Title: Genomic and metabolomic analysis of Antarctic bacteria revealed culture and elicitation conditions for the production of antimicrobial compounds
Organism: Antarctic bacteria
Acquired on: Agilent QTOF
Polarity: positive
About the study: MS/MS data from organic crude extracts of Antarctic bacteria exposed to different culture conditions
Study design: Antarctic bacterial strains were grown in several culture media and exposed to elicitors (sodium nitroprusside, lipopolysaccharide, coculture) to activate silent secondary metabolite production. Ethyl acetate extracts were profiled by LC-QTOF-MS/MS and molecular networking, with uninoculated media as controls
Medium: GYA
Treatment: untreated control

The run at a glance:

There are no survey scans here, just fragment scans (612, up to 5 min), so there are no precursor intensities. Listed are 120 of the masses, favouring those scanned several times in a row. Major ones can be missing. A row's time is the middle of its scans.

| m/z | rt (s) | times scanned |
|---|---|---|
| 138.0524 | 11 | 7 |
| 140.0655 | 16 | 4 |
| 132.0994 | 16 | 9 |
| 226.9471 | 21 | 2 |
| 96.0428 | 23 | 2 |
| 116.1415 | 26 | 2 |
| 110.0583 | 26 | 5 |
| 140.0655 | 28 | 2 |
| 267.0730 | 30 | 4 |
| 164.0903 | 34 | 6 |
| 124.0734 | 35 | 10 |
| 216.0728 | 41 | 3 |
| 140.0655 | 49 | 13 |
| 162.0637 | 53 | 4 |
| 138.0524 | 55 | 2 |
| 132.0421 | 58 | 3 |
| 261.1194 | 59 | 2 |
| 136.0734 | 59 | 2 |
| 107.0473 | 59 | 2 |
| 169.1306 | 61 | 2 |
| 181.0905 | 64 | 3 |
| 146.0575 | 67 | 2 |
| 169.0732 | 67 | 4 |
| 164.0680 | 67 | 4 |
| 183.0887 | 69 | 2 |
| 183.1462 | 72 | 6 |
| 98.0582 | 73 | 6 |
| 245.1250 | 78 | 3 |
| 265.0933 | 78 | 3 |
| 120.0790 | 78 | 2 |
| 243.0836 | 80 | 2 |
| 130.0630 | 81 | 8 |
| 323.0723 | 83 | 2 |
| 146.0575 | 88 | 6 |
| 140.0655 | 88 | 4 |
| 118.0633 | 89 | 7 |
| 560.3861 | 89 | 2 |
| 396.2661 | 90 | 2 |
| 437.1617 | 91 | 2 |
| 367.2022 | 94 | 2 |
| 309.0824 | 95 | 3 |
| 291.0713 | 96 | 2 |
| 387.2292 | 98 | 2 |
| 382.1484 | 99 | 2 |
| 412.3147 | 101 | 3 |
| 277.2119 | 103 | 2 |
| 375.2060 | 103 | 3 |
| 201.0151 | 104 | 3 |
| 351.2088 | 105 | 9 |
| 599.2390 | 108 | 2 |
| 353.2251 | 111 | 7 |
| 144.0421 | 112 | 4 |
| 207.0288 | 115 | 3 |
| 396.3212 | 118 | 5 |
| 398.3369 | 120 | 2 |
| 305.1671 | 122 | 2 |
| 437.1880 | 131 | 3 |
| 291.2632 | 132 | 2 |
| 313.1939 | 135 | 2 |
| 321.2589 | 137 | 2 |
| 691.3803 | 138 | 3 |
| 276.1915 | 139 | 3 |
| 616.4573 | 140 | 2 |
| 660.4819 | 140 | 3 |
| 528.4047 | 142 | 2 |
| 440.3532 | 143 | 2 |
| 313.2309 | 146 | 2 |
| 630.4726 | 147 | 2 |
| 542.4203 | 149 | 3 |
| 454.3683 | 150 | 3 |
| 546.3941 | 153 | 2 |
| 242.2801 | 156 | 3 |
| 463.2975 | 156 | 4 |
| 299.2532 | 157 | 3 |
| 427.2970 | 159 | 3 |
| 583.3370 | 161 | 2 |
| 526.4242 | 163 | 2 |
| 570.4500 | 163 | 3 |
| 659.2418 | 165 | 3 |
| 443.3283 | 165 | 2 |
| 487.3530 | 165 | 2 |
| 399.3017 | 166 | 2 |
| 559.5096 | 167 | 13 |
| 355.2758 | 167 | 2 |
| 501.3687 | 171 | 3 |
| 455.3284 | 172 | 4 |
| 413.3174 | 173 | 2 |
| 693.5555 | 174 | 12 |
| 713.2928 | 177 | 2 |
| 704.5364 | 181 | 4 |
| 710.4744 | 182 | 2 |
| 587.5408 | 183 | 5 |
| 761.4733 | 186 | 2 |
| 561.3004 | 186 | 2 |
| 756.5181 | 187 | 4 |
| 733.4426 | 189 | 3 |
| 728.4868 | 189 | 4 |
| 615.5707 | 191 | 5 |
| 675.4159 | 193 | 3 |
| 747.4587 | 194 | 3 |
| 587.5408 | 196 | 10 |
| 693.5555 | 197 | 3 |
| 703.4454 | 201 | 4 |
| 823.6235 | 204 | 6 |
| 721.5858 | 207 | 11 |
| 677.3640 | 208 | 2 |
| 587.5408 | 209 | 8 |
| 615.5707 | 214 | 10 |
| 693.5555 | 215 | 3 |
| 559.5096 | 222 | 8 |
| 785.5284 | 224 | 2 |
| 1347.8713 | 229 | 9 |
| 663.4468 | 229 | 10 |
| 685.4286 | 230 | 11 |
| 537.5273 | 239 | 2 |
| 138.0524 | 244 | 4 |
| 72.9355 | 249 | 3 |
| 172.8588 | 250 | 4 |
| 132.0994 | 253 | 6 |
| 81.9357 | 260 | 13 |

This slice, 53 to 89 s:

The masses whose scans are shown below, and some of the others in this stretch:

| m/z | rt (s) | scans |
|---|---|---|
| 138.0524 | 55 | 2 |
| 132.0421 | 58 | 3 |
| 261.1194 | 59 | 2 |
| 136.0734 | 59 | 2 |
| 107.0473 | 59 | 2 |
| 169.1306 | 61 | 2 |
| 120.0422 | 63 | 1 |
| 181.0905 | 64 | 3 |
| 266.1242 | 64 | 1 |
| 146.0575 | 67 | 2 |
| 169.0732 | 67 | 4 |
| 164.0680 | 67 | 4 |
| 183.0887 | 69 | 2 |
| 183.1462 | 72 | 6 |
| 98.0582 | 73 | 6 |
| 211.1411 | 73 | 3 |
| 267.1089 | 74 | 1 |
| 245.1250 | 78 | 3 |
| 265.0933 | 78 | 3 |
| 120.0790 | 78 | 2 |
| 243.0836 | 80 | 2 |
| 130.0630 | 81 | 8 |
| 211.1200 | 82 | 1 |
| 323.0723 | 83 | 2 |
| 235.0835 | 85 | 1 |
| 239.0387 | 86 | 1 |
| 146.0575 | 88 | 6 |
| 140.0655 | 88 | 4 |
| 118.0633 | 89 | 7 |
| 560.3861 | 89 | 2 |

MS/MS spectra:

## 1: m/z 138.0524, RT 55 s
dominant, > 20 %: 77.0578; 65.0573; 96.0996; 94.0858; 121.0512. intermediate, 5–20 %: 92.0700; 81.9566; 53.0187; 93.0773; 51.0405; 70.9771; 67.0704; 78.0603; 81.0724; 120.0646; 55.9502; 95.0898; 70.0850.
No annotation.

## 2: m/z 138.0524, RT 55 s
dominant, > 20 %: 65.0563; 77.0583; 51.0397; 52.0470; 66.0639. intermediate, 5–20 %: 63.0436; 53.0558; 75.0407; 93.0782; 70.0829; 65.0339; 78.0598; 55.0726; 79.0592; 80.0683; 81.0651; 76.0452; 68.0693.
Small ions: 77.0583 C3H9O2+, 63.0436 C2H7O2+.

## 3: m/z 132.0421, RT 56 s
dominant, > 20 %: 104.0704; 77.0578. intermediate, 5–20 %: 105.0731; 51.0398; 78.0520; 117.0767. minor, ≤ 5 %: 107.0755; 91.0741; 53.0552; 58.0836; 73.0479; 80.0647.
Not annotated.

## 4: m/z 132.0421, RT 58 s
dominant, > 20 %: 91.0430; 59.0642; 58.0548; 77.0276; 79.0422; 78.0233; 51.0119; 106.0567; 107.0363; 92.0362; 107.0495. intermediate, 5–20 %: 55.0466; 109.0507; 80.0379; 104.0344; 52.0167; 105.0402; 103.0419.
Ion formula probably C6H7NNaO+. Another ion of the same compound would help confirm this. Some main peaks are unassigned, so the spectrum may be mixed.

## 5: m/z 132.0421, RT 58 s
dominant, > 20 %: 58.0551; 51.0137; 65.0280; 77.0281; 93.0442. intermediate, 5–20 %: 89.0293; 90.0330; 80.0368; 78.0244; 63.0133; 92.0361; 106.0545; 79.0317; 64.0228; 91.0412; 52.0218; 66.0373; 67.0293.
Ion formula probably C6H7NNaO+. Another ion of the same compound would help confirm this. Some main peaks are unassigned, so the spectrum may be mixed.

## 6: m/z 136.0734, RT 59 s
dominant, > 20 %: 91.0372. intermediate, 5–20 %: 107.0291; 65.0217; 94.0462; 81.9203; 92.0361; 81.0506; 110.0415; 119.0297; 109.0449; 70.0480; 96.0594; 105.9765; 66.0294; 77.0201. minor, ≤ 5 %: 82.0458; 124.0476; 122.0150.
Ion formula probably C6H11NNaO+. Another ion of the same compound would help confirm this. Some main peaks are unassigned, so the spectrum may be mixed.

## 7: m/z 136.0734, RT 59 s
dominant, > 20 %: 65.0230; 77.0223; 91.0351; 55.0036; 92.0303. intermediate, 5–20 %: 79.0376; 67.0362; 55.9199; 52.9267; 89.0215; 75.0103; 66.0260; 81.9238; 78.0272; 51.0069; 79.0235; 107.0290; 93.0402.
Likely formula C6H11NO ([M+Na]+, ion C6H11NNaO+). Another ion of the same compound would help confirm this. (p = 0.79)

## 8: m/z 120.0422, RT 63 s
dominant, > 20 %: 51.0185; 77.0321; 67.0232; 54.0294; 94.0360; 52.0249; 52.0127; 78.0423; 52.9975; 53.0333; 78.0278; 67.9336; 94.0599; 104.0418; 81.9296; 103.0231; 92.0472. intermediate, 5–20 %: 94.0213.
Mass differences fit CO to 92.0472.

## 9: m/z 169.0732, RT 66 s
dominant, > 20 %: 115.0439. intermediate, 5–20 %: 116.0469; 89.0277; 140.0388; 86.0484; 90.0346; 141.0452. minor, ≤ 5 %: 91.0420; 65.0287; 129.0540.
The ion is C11H9N2+.

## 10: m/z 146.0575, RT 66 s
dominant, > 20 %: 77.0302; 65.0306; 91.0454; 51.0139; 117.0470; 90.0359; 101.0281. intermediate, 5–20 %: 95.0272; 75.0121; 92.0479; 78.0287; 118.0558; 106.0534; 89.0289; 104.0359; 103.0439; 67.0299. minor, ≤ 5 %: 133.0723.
Ion formula probably C7H9NNaO+. A better scan would help confirm this. Some main peaks are unassigned, so the spectrum may be mixed.

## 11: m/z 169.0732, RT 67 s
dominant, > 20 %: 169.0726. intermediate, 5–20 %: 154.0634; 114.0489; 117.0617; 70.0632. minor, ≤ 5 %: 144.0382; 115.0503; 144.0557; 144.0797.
The ion is C9H10N2Na+. Another ion of the same compound would help confirm this.

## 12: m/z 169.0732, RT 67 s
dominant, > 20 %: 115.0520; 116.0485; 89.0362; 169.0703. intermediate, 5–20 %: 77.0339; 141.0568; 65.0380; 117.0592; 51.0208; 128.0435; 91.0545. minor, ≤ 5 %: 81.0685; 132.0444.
Ion formula probably C9H10N2Na+. (p = 0.69).
Annotated peaks:
  m/z 65.0380 C5H5+
  m/z 91.0545 C7H7+
  m/z 116.0485 C8H6N+

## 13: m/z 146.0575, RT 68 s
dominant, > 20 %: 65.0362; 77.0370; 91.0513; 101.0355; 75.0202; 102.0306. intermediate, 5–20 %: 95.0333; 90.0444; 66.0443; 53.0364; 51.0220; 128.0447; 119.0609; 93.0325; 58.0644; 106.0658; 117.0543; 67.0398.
Likely formula C7H9NO ([M+Na]+, ion C7H9NNaO+). A better scan would help confirm this. (p = 0.72).
Annotated peaks:
  m/z 58.0644 C3H8N+
  m/z 93.0325 C6H5O+
  m/z 102.0306 C5H5NNa+
  m/z 106.0658 C7H8N+
Candidates for C7H9NO [M+Na]+, with the chance of each:
  0.07 2-Acetyl-1-methylpyrrole, CC(=O)c1cccn1C
  0.04 o-Anisidine, COc1ccccc1N
  0.03 4-Ethyl-1H-pyrrole-2-carbaldehyde, CCc1c[nH]c(C=O)c1
  0.86 something else

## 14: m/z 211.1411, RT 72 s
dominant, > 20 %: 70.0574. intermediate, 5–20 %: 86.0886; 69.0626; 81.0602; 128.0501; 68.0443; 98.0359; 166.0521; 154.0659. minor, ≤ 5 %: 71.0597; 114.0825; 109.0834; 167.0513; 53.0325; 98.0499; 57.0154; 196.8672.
The ion is C11H19N2O2+. A better scan would help confirm this. Some main peaks are unassigned, so the spectrum may be mixed.

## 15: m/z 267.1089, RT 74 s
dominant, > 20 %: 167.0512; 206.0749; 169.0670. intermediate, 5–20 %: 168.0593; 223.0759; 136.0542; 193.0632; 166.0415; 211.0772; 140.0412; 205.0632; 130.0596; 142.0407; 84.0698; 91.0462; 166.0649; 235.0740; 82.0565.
Ion formula probably C16H15N2O2+. A better scan would help confirm this. Some main peaks are unassigned, so the spectrum may be mixed.

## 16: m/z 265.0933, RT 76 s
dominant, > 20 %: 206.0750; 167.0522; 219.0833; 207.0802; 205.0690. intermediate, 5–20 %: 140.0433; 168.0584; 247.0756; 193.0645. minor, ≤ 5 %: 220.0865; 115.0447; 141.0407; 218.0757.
Ion formula probably C16H13N2O2+. A better scan would help confirm this. Some main peaks are unassigned, so the spectrum may be mixed.

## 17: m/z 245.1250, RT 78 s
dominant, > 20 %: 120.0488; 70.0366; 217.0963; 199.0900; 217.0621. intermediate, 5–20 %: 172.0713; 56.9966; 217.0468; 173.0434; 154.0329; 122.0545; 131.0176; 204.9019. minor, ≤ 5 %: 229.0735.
Ion formula probably C14H17N2O2+. A better scan would help confirm this.

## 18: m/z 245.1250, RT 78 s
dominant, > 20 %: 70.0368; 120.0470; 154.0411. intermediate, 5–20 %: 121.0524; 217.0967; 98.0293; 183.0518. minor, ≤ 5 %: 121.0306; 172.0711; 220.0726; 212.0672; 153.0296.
Ion formula probably C14H17N2O2+. A better scan would help confirm this. Some main peaks are unassigned, so the spectrum may be mixed.

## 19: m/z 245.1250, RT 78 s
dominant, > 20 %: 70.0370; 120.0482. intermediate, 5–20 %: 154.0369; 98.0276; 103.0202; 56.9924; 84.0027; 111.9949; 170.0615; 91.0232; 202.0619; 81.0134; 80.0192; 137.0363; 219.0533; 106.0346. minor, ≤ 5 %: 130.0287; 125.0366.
Ion formula probably C14H17N2O2+. A better scan would help confirm this. Some main peaks are unassigned, so the spectrum may be mixed.

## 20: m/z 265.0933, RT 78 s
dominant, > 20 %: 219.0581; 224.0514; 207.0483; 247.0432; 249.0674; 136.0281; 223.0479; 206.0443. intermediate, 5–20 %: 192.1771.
Ion formula probably C16H13N2O2+. A better scan would help confirm this.

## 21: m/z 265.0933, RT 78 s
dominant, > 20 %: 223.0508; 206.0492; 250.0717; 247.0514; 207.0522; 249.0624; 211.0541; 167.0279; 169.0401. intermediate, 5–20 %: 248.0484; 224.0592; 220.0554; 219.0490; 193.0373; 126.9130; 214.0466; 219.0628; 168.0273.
Ion formula probably C16H13N2O2+. A better scan would help confirm this.

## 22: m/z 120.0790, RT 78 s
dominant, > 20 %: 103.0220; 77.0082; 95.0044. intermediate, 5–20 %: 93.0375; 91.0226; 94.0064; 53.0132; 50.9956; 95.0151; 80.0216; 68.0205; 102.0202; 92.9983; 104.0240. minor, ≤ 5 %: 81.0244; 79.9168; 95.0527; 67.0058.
Ion formula probably C8H10N+. A better scan would help confirm this. Some main peaks are unassigned, so the spectrum may be mixed.

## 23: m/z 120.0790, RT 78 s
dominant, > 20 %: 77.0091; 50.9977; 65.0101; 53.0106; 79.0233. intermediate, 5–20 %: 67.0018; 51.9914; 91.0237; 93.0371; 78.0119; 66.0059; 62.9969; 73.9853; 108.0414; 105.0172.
Ion formula probably C8H10N+. A better scan would help confirm this. Some main peaks are unassigned, so the spectrum may be mixed.

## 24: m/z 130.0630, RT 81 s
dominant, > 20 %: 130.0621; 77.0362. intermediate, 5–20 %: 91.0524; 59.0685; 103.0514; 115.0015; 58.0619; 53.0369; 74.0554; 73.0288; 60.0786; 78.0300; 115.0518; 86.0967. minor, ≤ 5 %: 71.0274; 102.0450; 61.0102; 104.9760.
Mass differences fit HCN to 103.0514. Small ions: 73.0288 C3H5O2+.

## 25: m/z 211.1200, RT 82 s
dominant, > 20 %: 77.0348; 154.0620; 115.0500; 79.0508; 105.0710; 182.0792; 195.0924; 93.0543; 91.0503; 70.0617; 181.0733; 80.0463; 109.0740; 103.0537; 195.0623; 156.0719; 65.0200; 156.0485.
The ion is C14H15N2+. A better scan would help confirm this. Some main peaks are unassigned, so the spectrum may be mixed.

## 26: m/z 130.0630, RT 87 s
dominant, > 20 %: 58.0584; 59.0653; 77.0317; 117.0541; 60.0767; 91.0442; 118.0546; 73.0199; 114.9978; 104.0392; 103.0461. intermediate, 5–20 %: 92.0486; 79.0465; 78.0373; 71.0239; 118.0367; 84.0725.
Small ions: 117.0541 C5H9O3+, 71.0239 C2H3N2O+.

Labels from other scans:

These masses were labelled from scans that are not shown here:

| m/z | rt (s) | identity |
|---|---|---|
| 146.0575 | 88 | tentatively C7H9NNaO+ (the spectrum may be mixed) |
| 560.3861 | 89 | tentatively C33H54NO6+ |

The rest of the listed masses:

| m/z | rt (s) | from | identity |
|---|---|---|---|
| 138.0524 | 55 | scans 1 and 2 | unlabelled |
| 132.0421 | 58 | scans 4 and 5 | tentatively C6H7NNaO+ (the spectrum may be mixed) |
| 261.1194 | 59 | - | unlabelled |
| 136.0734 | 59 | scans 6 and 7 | probably C6H11NO [M+Na]+ |
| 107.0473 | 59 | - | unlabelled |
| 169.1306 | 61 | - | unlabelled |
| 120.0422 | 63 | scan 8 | unlabelled |
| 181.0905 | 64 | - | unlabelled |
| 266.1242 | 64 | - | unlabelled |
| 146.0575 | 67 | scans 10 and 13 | probably C7H9NO [M+Na]+ |
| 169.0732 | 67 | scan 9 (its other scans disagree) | probably C11H9N2+ |
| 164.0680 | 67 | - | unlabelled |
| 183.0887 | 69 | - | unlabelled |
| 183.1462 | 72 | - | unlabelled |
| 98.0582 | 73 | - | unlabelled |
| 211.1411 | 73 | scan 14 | probably C11H19N2O2+ (the spectrum may be mixed) |
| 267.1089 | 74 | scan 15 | tentatively C16H15N2O2+ (the spectrum may be mixed) |
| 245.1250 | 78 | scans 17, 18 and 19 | tentatively C14H17N2O2+ |
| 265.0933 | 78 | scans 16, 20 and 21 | tentatively C16H13N2O2+ (the spectrum may be mixed) |
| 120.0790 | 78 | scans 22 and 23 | tentatively C8H10N+ (the spectrum may be mixed) |
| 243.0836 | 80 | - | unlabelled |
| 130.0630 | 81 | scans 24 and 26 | unlabelled |
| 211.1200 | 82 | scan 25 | probably C14H15N2+ (the spectrum may be mixed) |
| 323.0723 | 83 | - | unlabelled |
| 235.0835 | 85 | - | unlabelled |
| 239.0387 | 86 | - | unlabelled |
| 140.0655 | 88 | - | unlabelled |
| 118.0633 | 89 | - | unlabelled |